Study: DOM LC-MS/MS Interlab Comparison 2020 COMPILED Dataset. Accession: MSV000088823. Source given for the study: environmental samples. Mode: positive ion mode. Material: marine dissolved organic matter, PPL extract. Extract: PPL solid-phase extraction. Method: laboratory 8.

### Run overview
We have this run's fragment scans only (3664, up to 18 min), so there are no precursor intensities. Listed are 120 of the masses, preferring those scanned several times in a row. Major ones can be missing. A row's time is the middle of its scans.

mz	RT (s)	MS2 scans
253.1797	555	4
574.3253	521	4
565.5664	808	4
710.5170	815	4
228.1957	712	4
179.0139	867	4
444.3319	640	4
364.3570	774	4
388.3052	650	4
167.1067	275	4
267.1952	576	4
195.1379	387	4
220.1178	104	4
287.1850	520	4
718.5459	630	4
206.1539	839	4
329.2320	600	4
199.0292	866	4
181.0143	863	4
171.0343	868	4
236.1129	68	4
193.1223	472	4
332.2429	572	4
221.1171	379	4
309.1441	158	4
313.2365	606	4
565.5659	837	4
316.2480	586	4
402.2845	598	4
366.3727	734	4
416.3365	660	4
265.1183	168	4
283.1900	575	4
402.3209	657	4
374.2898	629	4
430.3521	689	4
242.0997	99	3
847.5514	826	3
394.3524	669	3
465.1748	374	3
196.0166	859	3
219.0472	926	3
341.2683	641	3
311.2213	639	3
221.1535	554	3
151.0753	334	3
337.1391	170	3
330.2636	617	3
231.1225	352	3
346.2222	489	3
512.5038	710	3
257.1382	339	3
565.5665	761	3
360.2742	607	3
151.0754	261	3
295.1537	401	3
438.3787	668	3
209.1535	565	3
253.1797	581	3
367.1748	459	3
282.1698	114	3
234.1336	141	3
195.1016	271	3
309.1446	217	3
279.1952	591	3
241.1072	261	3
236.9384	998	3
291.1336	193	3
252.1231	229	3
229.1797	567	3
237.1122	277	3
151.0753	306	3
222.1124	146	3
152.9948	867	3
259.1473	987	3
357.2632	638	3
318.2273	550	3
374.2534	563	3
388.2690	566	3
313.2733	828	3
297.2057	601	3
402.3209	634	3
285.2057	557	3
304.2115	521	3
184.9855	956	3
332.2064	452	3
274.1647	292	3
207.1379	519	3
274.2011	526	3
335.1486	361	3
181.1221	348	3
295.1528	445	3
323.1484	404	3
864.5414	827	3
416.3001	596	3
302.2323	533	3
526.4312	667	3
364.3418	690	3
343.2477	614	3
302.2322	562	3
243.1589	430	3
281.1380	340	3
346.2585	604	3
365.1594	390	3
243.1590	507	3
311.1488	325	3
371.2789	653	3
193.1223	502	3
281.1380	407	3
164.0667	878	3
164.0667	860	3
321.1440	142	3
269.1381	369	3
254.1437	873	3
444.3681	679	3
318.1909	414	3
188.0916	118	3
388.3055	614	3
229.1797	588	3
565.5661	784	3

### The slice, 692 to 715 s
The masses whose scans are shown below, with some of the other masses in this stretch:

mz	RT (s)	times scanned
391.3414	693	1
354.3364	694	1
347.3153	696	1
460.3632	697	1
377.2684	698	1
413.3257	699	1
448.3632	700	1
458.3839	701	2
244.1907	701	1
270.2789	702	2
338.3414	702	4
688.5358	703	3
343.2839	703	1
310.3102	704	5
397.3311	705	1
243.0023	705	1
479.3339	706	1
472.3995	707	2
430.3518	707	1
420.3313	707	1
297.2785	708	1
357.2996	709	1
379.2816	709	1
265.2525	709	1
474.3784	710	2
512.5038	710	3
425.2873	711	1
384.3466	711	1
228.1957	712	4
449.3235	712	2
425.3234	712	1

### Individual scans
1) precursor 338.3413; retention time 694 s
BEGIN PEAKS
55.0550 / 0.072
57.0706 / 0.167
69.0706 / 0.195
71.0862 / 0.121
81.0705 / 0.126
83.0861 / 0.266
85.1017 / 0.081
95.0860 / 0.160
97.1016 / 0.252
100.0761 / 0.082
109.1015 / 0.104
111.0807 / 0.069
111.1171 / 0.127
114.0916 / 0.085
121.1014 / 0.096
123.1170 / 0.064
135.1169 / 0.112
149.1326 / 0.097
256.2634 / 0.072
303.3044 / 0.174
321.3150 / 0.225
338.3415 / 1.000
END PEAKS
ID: Ion C22H44NO+, likely [M+H]+ of C22H43NO; structure open. Class: Fatty Acyls.
Fragment ions:
  m/z 55.0550 C4H7+
  m/z 57.0706 C4H9+
  m/z 69.0706 C5H9+
  m/z 71.0862 C5H11+
  m/z 81.0705 C6H9+
  m/z 83.0861 C6H11+
  m/z 85.1017 C6H13+
  m/z 95.0860 C7H11+
  m/z 97.1016 C7H13+
  m/z 100.0761 C5H10NO+
  m/z 109.1015 C8H13+
  m/z 111.0807 C7H11O+
  m/z 111.1171 C8H15+
  m/z 114.0916 C6H12NO+
  m/z 121.1014 C9H13+
  m/z 123.1170 C9H15+
  m/z 135.1169 C10H15+
  m/z 149.1326 C11H17+
  m/z 256.2634 C16H34NO+ loss of C6H10
  m/z 303.3044 C22H39+ loss of H2O + NH3
  m/z 321.3150 C22H41O+ loss of NH3
  m/z 338.3415 C22H44NO+ (precursor)

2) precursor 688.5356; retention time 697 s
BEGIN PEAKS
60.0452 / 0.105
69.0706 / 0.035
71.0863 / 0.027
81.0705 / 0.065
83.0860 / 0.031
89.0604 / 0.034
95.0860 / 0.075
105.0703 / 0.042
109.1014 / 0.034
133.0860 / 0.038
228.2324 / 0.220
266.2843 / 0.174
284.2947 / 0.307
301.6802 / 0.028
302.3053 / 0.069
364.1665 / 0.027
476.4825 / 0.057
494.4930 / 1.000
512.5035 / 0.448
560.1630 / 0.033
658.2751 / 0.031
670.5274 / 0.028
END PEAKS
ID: Likely alpha-glucuronyl ceramide, CCCCCCCCCCCCCCCC(O)C(COC1OC(C(=O)O)C(O)C(O)C1O)NC(=O)CCCCCCCCCCCCC or a close isomer (C38H73NO9, [M+H]+). Class: Sphingolipids.
Fragment ions:
  m/z 60.0452 C2H6NO+
  m/z 81.0705 C6H9+
  m/z 95.0860 C7H11+
  m/z 105.0703 C8H9+
  m/z 228.2324 C14H30NO+
  m/z 266.2843 C18H36N+
  m/z 284.2947 C18H38NO+
  m/z 302.3053 C18H40NO2+
  m/z 476.4825 C32H62NO+
  m/z 494.4930 C32H64NO2+ loss of C6H10O7
  m/z 512.5035 C32H66NO3+ loss of C6H8O6

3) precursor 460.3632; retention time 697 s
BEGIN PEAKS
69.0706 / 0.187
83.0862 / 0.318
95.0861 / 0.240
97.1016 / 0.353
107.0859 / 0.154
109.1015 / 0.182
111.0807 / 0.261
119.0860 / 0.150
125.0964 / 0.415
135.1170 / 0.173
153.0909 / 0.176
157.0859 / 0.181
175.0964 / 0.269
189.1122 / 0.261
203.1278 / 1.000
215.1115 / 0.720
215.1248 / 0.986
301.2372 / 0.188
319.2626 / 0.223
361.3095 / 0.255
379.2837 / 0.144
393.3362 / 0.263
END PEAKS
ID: Ion C25H50NO6+, likely [M+NH4]+ of C25H46O6; structure open.
Fragment ions:
  m/z 69.0706 C5H9+
  m/z 83.0862 C6H11+
  m/z 95.0861 C7H11+
  m/z 97.1016 C7H13+
  m/z 107.0859 C8H11+
  m/z 109.1015 C8H13+
  m/z 111.0807 C7H11O+
  m/z 119.0860 C9H11+
  m/z 125.0964 C8H13O+
  m/z 135.1170 C10H15+
  m/z 153.0909 C9H13O2+
  m/z 157.0859 C8H13O3+
  m/z 175.0964 C8H15O4+
  m/z 189.1122 C9H17O4+
  m/z 203.1278 C10H19O4+
  m/z 301.2372 C17H33O4+ loss of C8H17NO2

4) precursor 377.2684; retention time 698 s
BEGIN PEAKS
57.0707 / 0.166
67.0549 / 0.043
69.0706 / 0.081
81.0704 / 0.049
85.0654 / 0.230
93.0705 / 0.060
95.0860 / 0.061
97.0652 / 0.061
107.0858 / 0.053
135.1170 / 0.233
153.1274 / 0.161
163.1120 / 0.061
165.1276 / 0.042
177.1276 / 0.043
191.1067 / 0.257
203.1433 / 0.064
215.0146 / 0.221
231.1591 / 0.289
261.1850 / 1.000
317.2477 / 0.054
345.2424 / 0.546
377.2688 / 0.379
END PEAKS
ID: Composition C23H37O4+; not identified further.
Fragment ions:
  m/z 57.0707 C4H9+
  m/z 67.0549 C5H7+
  m/z 69.0706 C5H9+
  m/z 81.0704 C6H9+
  m/z 85.0654 C5H9O+
  m/z 93.0705 C7H9+
  m/z 95.0860 C7H11+
  m/z 97.0652 C6H9O+
  m/z 107.0858 C8H11+
  m/z 135.1170 C10H15+
  m/z 153.1274 C10H17O+
  m/z 163.1120 C11H15O+
  m/z 165.1276 C11H17O+
  m/z 177.1276 C12H17O+
  m/z 191.1067 C12H15O2+ loss of C11H22O2
  m/z 203.1433 C14H19O+ loss of C9H18O3
  m/z 231.1591 C12H23O4+ loss of C11H14
  m/z 261.1850 C17H25O2+ loss of C6H12O2
  m/z 317.2477 C21H33O2+ loss of C2H4O2
  m/z 345.2424 C22H33O3+ loss of CH4O
  m/z 377.2688 C23H37O4+ (precursor)

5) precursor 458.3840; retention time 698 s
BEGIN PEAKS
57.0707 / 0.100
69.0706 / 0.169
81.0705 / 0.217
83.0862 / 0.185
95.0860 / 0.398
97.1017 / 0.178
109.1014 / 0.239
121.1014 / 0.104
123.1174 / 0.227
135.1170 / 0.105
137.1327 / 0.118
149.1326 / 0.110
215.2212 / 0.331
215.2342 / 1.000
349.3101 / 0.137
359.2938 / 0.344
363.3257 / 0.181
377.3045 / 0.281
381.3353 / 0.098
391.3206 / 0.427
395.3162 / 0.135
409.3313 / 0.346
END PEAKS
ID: Ion C26H52NO5+, likely [M+NH4]+ of C26H48O5; structure open. Class: Fatty Acyls.
Fragment ions:
  m/z 57.0707 C4H9+
  m/z 69.0706 C5H9+
  m/z 81.0705 C6H9+
  m/z 83.0862 C6H11+
  m/z 95.0860 C7H11+
  m/z 97.1017 C7H13+
  m/z 109.1014 C8H13+
  m/z 121.1014 C9H13+
  m/z 123.1174 C9H15+
  m/z 135.1170 C10H15+
  m/z 137.1327 C10H17+
  m/z 149.1326 C11H17+
  m/z 349.3101 C23H41O2+
  m/z 363.3257 C24H43O2+
  m/z 391.3206 C25H43O3+
  m/z 395.3162 C24H43O4+
  m/z 409.3313 C25H45O4+

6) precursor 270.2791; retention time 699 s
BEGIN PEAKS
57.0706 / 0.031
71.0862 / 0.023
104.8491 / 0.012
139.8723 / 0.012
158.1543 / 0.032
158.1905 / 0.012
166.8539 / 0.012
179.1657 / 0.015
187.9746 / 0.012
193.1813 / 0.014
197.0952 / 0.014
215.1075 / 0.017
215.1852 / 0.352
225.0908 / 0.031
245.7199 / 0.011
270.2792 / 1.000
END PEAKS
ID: Best ion formula, uncertain: C17H36NO+.

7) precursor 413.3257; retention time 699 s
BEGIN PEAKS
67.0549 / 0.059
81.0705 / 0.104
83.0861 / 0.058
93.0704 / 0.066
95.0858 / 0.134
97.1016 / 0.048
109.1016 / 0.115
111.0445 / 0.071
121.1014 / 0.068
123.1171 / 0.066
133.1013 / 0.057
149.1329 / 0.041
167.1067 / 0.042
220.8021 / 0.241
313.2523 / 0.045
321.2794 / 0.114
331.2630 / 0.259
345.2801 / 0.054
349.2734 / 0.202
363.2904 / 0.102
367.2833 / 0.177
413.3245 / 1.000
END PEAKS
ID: Fragments with one fitting formula: 149.1329 C11H17+, 133.1013 C10H13+, 123.1171 C9H15+, 121.1014 C9H13+, 111.0445 C6H7O2+, 109.1016 C8H13+, 97.1016 C7H13+, 95.0858 C7H11+, 93.0704 C7H9+, 83.0861 C6H11+, 81.0705 C6H9+, 67.0549 C5H7+.

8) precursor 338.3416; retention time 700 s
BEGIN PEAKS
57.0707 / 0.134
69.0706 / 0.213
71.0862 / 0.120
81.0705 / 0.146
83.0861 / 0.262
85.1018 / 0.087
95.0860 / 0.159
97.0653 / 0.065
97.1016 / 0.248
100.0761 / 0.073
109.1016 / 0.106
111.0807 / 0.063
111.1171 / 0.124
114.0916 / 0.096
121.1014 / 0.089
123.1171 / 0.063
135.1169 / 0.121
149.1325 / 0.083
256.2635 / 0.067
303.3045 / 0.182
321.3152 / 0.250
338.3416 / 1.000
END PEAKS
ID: Ion C22H44NO+, likely [M+H]+ of C22H43NO; structure open. Class: Fatty Acyls.
Fragment ions:
  m/z 57.0707 C4H9+
  m/z 69.0706 C5H9+
  m/z 71.0862 C5H11+
  m/z 81.0705 C6H9+
  m/z 83.0861 C6H11+
  m/z 85.1018 C6H13+
  m/z 95.0860 C7H11+
  m/z 97.0653 C6H9O+
  m/z 97.1016 C7H13+
  m/z 100.0761 C5H10NO+
  m/z 109.1016 C8H13+
  m/z 111.0807 C7H11O+
  m/z 111.1171 C8H15+
  m/z 114.0916 C6H12NO+
  m/z 121.1014 C9H13+
  m/z 123.1171 C9H15+
  m/z 135.1169 C10H15+
  m/z 149.1325 C11H17+
  m/z 256.2635 C16H34NO+ loss of C6H10
  m/z 303.3045 C22H39+ loss of H2O + NH3
  m/z 321.3152 C22H41O+ loss of NH3
  m/z 338.3416 C22H44NO+ (precursor)

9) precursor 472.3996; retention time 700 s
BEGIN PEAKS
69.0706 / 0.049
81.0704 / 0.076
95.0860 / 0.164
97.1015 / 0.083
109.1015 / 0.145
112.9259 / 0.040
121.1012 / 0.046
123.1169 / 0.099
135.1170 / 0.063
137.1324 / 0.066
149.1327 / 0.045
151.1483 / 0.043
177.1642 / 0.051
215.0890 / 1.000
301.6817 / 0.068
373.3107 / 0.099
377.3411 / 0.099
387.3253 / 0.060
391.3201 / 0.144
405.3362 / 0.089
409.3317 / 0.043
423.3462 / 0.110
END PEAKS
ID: Composition C27H54NO5+; not identified further. This scan alone may not settle the call.

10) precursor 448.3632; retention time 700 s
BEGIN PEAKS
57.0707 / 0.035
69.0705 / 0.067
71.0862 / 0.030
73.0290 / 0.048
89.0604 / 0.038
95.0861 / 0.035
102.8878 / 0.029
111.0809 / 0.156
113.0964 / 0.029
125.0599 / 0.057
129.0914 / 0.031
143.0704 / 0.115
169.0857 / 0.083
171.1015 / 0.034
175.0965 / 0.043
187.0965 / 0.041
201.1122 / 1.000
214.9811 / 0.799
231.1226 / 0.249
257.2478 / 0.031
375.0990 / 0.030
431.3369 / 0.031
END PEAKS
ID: Ion C24H50NO6+, likely [M+NH4]+ of C24H46O6; structure open. Class: Fatty Acyls.
Fragment ions:
  m/z 69.0705 C5H9+
  m/z 73.0290 C3H5O2+
  m/z 111.0809 C7H11O+
  m/z 125.0599 C7H9O2+
  m/z 143.0704 C7H11O3+
  m/z 169.0857 C9H13O3+
  m/z 175.0965 C8H15O4+
  m/z 187.0965 C9H15O4+
  m/z 201.1122 C10H17O4+
  m/z 231.1226 C11H19O5+

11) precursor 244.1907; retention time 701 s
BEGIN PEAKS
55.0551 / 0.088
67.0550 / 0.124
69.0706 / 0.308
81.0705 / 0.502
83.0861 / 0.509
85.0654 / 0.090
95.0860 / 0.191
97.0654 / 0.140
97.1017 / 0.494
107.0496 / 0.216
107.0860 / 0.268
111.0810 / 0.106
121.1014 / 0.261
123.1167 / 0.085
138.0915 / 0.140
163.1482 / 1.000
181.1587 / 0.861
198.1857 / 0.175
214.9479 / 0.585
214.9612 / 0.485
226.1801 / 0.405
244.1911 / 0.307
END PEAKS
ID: Ion C13H26NO3+, likely [M+H]+ of C13H25NO3; structure open. Class: Fatty Acyls.
Fragment ions:
  m/z 55.0551 C4H7+ loss of C9H19NO3
  m/z 67.0550 C5H7+ loss of C8H19NO3
  m/z 69.0706 C5H9+ loss of C8H17NO3
  m/z 81.0705 C6H9+ loss of C7H17NO3
  m/z 83.0861 C6H11+ loss of C7H15NO3
  m/z 85.0654 C5H9O+ loss of C8H17NO2
  m/z 95.0860 C7H11+ loss of C6H15NO3
  m/z 97.0654 C6H9O+ loss of C7H17NO2
  m/z 97.1017 C7H13+ loss of C6H13NO3
  m/z 107.0496 C7H7O+
  m/z 107.0860 C8H11+
  m/z 111.0810 C7H11O+ loss of C6H15NO2
  m/z 121.1014 C9H13+
  m/z 123.1167 C9H15+ loss of C4H11NO3
  m/z 163.1482 C12H19+
  m/z 181.1587 C12H21O+ loss of CH5NO2
  m/z 198.1857 C12H24NO+ loss of CH2O2
  m/z 226.1801 C13H24NO2+ loss of H2O
  m/z 244.1911 C13H26NO3+ (precursor)
Structure candidates for C13H25NO3 [M+H]+, most likely first:
  13-amino-13-oxotridecanoic acid, NC(=O)CCCCCCCCCCCC(=O)O (in silico) (0.13)
  none of these (0.87)

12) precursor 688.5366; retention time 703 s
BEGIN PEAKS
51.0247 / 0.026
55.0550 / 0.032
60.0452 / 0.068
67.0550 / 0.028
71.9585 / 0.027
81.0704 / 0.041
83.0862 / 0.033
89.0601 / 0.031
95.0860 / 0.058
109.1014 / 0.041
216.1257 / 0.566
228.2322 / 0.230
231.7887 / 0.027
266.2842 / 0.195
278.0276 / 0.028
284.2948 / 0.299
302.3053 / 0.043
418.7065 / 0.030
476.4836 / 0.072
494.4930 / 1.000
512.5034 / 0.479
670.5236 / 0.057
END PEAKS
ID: Likely alpha-glucuronyl ceramide, CCCCCCCCCCCCCCCC(O)C(COC1OC(C(=O)O)C(O)C(O)C1O)NC(=O)CCCCCCCCCCCCC or a close isomer (C38H73NO9, [M+H]+). Class: Sphingolipids.
Fragment ions:
  m/z 60.0452 C2H6NO+
  m/z 81.0704 C6H9+
  m/z 95.0860 C7H11+
  m/z 109.1014 C8H13+
  m/z 228.2322 C14H30NO+
  m/z 266.2842 C18H36N+
  m/z 284.2948 C18H38NO+
  m/z 302.3053 C18H40NO2+
  m/z 476.4836 C32H62NO+
  m/z 494.4930 C32H64NO2+ loss of C6H10O7
  m/z 512.5034 C32H66NO3+ loss of C6H8O6

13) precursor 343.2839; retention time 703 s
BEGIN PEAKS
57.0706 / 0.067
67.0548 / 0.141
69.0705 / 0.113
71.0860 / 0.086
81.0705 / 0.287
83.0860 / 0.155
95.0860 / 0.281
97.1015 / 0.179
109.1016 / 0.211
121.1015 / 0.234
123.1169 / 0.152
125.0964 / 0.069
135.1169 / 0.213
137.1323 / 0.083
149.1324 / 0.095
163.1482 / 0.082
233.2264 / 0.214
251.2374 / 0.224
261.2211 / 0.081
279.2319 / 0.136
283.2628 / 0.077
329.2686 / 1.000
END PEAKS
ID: Ion C20H39O4+, likely [M+H]+ of C20H38O4; structure open.
Fragment ions:
  m/z 57.0706 C4H9+
  m/z 67.0548 C5H7+
  m/z 69.0705 C5H9+
  m/z 71.0860 C5H11+
  m/z 81.0705 C6H9+
  m/z 83.0860 C6H11+
  m/z 95.0860 C7H11+
  m/z 97.1015 C7H13+
  m/z 109.1016 C8H13+
  m/z 121.1015 C9H13+
  m/z 123.1169 C9H15+
  m/z 125.0964 C8H13O+
  m/z 135.1169 C10H15+
  m/z 137.1323 C10H17+
  m/z 149.1324 C11H17+
  m/z 163.1482 C12H19+
  m/z 233.2264 C17H29+
  m/z 251.2374 C17H31O+ loss of C3H8O3
  m/z 261.2211 C18H29O+
  m/z 279.2319 C18H31O2+
  m/z 283.2628 C18H35O2+ loss of C2H4O2
  m/z 329.2686 C19H37O4+ loss of CH2
Structure candidates for C20H38O4 [M+H]+, most likely first:
  Dimethyl octadecanedioate, COC(=O)CCCCCCCCCCCCCCCCC(=O)OC (0.15)
  none of these (0.85)

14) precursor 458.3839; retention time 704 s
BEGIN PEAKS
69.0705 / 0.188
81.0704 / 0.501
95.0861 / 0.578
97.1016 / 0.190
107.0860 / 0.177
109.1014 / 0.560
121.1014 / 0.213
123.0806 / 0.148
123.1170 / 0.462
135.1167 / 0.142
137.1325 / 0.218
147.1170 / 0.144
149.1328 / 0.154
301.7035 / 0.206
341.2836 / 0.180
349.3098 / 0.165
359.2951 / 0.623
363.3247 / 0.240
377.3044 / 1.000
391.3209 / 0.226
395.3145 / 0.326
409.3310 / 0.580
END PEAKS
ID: Ion C26H52NO5+, likely [M+NH4]+ of C26H48O5; structure open.
Fragment ions:
  m/z 69.0705 C5H9+
  m/z 81.0704 C6H9+
  m/z 95.0861 C7H11+
  m/z 97.1016 C7H13+
  m/z 107.0860 C8H11+
  m/z 109.1014 C8H13+
  m/z 121.1014 C9H13+
  m/z 123.0806 C8H11O+
  m/z 123.1170 C9H15+
  m/z 135.1167 C10H15+
  m/z 137.1325 C10H17+
  m/z 147.1170 C11H15+
  m/z 149.1328 C11H17+
  m/z 341.2836 C24H37O+
  m/z 349.3098 C23H41O2+
  m/z 359.2951 C24H39O2+
  m/z 391.3209 C25H43O3+
  m/z 409.3310 C25H45O4+

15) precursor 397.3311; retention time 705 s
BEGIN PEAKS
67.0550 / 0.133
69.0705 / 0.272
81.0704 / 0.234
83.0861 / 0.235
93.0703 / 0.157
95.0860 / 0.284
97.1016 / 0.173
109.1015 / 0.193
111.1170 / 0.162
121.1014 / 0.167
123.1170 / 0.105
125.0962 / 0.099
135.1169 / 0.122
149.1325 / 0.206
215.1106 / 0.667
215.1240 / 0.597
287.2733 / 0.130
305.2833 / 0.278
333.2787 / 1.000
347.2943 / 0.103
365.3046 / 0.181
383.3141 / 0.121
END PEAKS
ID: Ion C24H45O4+, likely [M+H]+ of C24H44O4; structure open. Class: Fatty Acyls.
Fragment ions:
  m/z 67.0550 C5H7+
  m/z 69.0705 C5H9+
  m/z 81.0704 C6H9+
  m/z 83.0861 C6H11+
  m/z 93.0703 C7H9+
  m/z 95.0860 C7H11+
  m/z 97.1016 C7H13+
  m/z 109.1015 C8H13+
  m/z 111.1170 C8H15+
  m/z 121.1014 C9H13+
  m/z 123.1170 C9H15+
  m/z 125.0962 C8H13O+
  m/z 135.1169 C10H15+
  m/z 149.1325 C11H17+
  m/z 287.2733 C21H35+
  m/z 333.2787 C22H37O2+
  m/z 347.2943 C23H39O2+
Structure candidates for C24H44O4 [M+H]+, most likely first:
  dimethyl (E)-docos-11-enedioate, COC(=O)CCCCCCCCCC=CCCCCCCCCCC(=O)OC (0.44)
  none of these (0.56)

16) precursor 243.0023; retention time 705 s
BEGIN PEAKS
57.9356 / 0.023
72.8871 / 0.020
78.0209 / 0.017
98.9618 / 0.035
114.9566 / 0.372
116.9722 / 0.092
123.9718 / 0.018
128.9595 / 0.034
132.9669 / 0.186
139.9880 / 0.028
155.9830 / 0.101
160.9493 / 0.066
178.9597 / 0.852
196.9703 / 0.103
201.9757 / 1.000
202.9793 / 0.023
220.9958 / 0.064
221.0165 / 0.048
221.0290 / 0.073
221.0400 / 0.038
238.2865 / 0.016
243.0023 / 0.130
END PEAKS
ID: Likely inorganic or metal-containing ion.

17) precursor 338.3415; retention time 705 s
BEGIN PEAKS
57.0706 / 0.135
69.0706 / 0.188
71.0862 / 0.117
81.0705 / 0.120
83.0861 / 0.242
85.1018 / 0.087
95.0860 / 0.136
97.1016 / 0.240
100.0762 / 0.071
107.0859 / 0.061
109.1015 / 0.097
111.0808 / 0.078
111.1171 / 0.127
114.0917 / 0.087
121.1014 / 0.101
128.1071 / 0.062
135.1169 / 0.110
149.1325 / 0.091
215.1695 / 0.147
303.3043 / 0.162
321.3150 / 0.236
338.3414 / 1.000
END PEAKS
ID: Ion C22H44NO+, likely [M+H]+ of C22H43NO; structure open. Class: Fatty Acyls.
Fragment ions:
  m/z 57.0706 C4H9+
  m/z 69.0706 C5H9+
  m/z 71.0862 C5H11+
  m/z 81.0705 C6H9+
  m/z 83.0861 C6H11+
  m/z 85.1018 C6H13+
  m/z 95.0860 C7H11+
  m/z 97.1016 C7H13+
  m/z 100.0762 C5H10NO+
  m/z 107.0859 C8H11+
  m/z 109.1015 C8H13+
  m/z 111.0808 C7H11O+
  m/z 111.1171 C8H15+
  m/z 114.0917 C6H12NO+
  m/z 121.1014 C9H13+
  m/z 128.1071 C7H14NO+
  m/z 135.1169 C10H15+
  m/z 149.1325 C11H17+
  m/z 321.3150 C22H41O+ loss of NH3
  m/z 338.3414 C22H44NO+ (precursor)

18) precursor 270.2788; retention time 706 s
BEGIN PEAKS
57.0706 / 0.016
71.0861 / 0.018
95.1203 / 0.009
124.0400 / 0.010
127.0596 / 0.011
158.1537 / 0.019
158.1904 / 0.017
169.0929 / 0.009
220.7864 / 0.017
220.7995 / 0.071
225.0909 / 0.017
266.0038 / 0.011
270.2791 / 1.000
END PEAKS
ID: Best ion formula, uncertain: C17H36NO+. This scan alone may not settle the call.

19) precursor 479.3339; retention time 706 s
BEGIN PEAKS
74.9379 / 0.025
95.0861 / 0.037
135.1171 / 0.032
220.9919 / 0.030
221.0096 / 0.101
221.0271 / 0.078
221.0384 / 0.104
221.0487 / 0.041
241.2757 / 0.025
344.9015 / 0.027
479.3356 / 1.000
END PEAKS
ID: Composition C26H48NaO6+; not identified further. This ion alone may not settle the call.

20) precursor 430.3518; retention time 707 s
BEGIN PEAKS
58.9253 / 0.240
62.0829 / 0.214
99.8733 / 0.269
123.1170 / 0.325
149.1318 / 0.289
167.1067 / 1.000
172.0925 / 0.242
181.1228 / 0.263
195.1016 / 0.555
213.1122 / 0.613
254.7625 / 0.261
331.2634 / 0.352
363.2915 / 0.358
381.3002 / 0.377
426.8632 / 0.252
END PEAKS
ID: Ion C24H48NO5+, likely [M+NH4]+ of C24H44O5; structure open. This scan alone may not settle the call.
Fragment ions:
  m/z 123.1170 C9H15+
  m/z 167.1067 C10H15O2+
  m/z 181.1228 C11H17O2+
  m/z 195.1016 C11H15O3+
  m/z 213.1122 C11H17O4+
  m/z 331.2634 C22H35O2+
  m/z 381.3002 C23H41O4+

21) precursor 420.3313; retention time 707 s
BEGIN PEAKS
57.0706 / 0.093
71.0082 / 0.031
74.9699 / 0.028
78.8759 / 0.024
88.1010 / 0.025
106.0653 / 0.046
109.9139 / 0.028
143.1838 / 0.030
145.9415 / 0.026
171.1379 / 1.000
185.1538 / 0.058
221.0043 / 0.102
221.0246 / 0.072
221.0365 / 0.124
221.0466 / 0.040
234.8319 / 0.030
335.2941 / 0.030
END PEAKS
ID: Likely Triethylene glycol bis(2-ethylhexanoate), CCCCC(CC)C(=O)OCCOCCOCCOC(=O)C(CC)CCCC or a close isomer (C22H42O6, [M+NH4]+).
Fragment ions:
  m/z 57.0706 C4H9+
  m/z 171.1379 C10H19O2+
  m/z 185.1538 C11H21O2+
Structure candidates for C22H42O6 [M+NH4]+, most likely first:
  Triethylene glycol bis(2-ethylhexanoate), CCCCC(CC)C(=O)OCCOCCOCCOC(=O)C(CC)CCCC (0.38)
  2-[2-(2-octanoyloxyethoxy)ethoxy]ethyl octanoate, CCCCCCCC(=O)OCCOCCOCCOC(=O)CCCCCCC (0.06)
  none of these (0.56)

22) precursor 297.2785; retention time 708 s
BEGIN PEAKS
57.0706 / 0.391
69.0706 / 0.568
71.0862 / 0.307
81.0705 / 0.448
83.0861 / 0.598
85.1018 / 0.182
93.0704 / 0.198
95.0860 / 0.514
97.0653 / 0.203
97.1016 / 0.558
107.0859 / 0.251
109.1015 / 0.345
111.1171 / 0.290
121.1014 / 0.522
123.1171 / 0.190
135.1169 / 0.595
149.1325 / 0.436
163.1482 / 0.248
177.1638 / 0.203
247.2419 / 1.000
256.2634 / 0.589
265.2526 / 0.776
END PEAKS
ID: Ion C19H37O2+, likely [M+H]+ of C19H36O2; structure open. Class: Fatty Acyls.
Fragment ions:
  m/z 57.0706 C4H9+
  m/z 69.0706 C5H9+
  m/z 71.0862 C5H11+
  m/z 81.0705 C6H9+
  m/z 83.0861 C6H11+
  m/z 85.1018 C6H13+
  m/z 93.0704 C7H9+
  m/z 95.0860 C7H11+
  m/z 97.0653 C6H9O+
  m/z 97.1016 C7H13+
  m/z 107.0859 C8H11+
  m/z 109.1015 C8H13+ loss of C11H24O2
  m/z 111.1171 C8H15+ loss of C11H22O2
  m/z 121.1014 C9H13+
  m/z 123.1171 C9H15+ loss of C10H22O2
  m/z 135.1169 C10H15+
  m/z 149.1325 C11H17+
  m/z 163.1482 C12H19+
  m/z 247.2419 C18H31+
  m/z 265.2526 C18H33O+ loss of CH4O

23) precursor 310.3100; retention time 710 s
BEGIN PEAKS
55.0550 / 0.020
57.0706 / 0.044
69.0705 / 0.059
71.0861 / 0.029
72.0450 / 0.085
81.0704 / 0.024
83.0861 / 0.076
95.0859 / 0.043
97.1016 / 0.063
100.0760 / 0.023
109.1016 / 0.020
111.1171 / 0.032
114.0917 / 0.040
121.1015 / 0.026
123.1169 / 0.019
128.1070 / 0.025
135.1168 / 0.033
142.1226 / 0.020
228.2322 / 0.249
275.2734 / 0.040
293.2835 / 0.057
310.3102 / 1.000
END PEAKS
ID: A weak lead: FA 20:1 amide, C20H39NO, [M+H]+.
Fragment ions:
  m/z 55.0550 C4H7+
  m/z 57.0706 C4H9+
  m/z 69.0705 C5H9+
  m/z 71.0861 C5H11+
  m/z 72.0450 C3H6NO+
  m/z 81.0704 C6H9+
  m/z 83.0861 C6H11+
  m/z 95.0859 C7H11+
  m/z 97.1016 C7H13+
  m/z 100.0760 C5H10NO+
  m/z 109.1016 C8H13+
  m/z 111.1171 C8H15+ loss of C12H25NO
  m/z 114.0917 C6H12NO+ loss of C14H28
  m/z 121.1015 C9H13+
  m/z 123.1169 C9H15+ loss of C11H25NO
  m/z 128.1070 C7H14NO+ loss of C13H26
  m/z 135.1168 C10H15+
  m/z 142.1226 C8H16NO+ loss of C12H24
  m/z 228.2322 C14H30NO+ loss of C6H10
  m/z 275.2734 C20H35+ loss of H2O + NH3
  m/z 310.3102 C20H40NO+ (precursor)

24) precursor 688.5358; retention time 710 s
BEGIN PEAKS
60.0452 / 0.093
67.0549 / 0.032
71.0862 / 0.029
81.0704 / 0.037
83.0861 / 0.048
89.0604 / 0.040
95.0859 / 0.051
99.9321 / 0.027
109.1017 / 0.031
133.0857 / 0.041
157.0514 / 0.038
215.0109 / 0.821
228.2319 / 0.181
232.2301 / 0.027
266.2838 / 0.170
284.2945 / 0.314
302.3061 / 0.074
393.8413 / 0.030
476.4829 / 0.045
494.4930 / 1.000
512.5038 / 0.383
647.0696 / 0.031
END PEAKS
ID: Likely alpha-glucuronyl ceramide, CCCCCCCCCCCCCCCC(O)C(COC1OC(C(=O)O)C(O)C(O)C1O)NC(=O)CCCCCCCCCCCCC or a close isomer (C38H73NO9, [M+H]+). Class: Sphingolipids.
Fragment ions:
  m/z 60.0452 C2H6NO+
  m/z 83.0861 C6H11+
  m/z 95.0859 C7H11+
  m/z 228.2319 C14H30NO+
  m/z 284.2945 C18H38NO+
  m/z 302.3061 C18H40NO2+
  m/z 476.4829 C32H62NO+
  m/z 494.4930 C32H64NO2+ loss of C6H10O7
  m/z 512.5038 C32H66NO3+ loss of C6H8O6

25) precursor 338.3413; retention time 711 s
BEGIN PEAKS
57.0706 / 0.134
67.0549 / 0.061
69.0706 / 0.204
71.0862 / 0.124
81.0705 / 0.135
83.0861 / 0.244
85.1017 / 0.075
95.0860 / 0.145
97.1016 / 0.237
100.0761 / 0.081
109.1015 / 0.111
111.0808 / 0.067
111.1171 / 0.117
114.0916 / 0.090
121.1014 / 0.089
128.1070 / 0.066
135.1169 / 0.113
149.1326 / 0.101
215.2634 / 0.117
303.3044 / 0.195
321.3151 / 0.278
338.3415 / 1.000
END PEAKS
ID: Ion C22H44NO+, likely [M+H]+ of C22H43NO; structure open. Class: Fatty Acyls.
Fragment ions:
  m/z 57.0706 C4H9+
  m/z 67.0549 C5H7+
  m/z 69.0706 C5H9+
  m/z 71.0862 C5H11+
  m/z 81.0705 C6H9+
  m/z 83.0861 C6H11+
  m/z 85.1017 C6H13+
  m/z 95.0860 C7H11+
  m/z 97.1016 C7H13+
  m/z 100.0761 C5H10NO+
  m/z 109.1015 C8H13+
  m/z 111.0808 C7H11O+
  m/z 111.1171 C8H15+
  m/z 114.0916 C6H12NO+
  m/z 121.1014 C9H13+
  m/z 128.1070 C7H14NO+
  m/z 135.1169 C10H15+
  m/z 149.1326 C11H17+
  m/z 303.3044 C22H39+ loss of H2O + NH3
  m/z 321.3151 C22H41O+ loss of NH3
  m/z 338.3415 C22H44NO+ (precursor)

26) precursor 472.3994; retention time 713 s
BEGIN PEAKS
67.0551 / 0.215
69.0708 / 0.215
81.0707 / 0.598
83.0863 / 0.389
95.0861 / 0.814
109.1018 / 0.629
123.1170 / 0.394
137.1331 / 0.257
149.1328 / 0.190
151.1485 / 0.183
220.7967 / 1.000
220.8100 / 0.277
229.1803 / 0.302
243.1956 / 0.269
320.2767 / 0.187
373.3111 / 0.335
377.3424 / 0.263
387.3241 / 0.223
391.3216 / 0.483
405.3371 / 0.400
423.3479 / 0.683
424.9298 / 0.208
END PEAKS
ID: Ion C27H54NO5+, likely [M+NH4]+ of C27H50O5; structure open.
Fragment ions:
  m/z 67.0551 C5H7+
  m/z 69.0708 C5H9+
  m/z 81.0707 C6H9+
  m/z 83.0863 C6H11+
  m/z 95.0861 C7H11+
  m/z 109.1018 C8H13+
  m/z 123.1170 C9H15+
  m/z 137.1331 C10H17+
  m/z 149.1328 C11H17+
  m/z 151.1485 C11H19+
  m/z 229.1803 C13H25O3+
  m/z 243.1956 C14H27O3+
  m/z 373.3111 C25H41O2+
  m/z 377.3424 C25H45O2+
  m/z 391.3216 C25H43O3+
  m/z 405.3371 C26H45O3+
  m/z 423.3479 C26H47O4+

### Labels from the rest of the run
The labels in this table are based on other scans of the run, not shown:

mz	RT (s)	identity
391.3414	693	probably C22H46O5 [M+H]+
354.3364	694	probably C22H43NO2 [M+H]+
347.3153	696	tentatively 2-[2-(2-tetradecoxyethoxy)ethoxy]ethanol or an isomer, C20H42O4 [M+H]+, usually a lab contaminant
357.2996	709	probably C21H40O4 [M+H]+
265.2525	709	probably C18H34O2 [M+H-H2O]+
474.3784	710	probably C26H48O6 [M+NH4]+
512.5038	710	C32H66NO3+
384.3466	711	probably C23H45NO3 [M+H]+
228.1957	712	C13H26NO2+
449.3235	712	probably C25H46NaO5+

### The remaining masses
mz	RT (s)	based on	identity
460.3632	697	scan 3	probably C25H46O6 [M+NH4]+
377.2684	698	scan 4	C23H37O4+
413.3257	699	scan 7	unknown
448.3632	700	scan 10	probably C24H46O6 [M+NH4]+
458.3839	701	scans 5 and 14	probably C26H48O5 [M+NH4]+
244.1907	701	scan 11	probably C13H25NO3 [M+H]+
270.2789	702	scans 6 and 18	tentatively C17H36NO+
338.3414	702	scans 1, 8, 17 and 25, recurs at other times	probably C22H43NO [M+H]+ (perhaps background, or a peak's tail)
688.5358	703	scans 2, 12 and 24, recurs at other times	likely alpha-glucuronyl ceramide or an isomer, C38H73NO9 [M+H]+ (perhaps background, or a peak's tail)
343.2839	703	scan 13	probably C20H38O4 [M+H]+
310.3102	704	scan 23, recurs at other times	tentatively FA 20:1 amide, C20H39NO [M+H]+, usually a lab contaminant (perhaps background, or a peak's tail)
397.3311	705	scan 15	probably C24H44O4 [M+H]+
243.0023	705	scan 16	probably an inorganic or metal-containing ion
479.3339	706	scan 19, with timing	probably [M+Na]+ of the molecule that gives 474.3784 (C26H48O6)
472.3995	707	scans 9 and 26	probably C27H50O5 [M+NH4]+
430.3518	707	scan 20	probably C24H44O5 [M+NH4]+
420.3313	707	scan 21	likely Triethylene glycol bis(2-ethylhexanoate) or an isomer, C22H42O6 [M+NH4]+, usually a lab contaminant
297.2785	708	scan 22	probably C19H36O2 [M+H]+
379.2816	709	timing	probably [M+Na]+ of the molecule that gives 357.2996 (C21H40O4)
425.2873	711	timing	probably [M+Na]+ of the molecule that gives 420.3313 (likely Triethylene glycol bis(2-ethylhexanoate) or an isomer), usually a lab contaminant
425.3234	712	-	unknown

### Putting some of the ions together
- At 707 s, 2 masses probably come from one molecule, likely Triethylene glycol bis(2-ethylhexanoate) or an isomer (C22H42O6), usually a lab contaminant: 420.3313 [M+NH4]+ and 425.2873 [M+Na]+.
- At 709 s, 2 masses probably come from one molecule, C21H40O4: 357.2996 [M+H]+ and 379.2816 [M+Na]+.
- At 710 s, 2 masses probably come from one molecule, C26H48O6: 474.3784 [M+NH4]+ and 479.3339 [M+Na]+.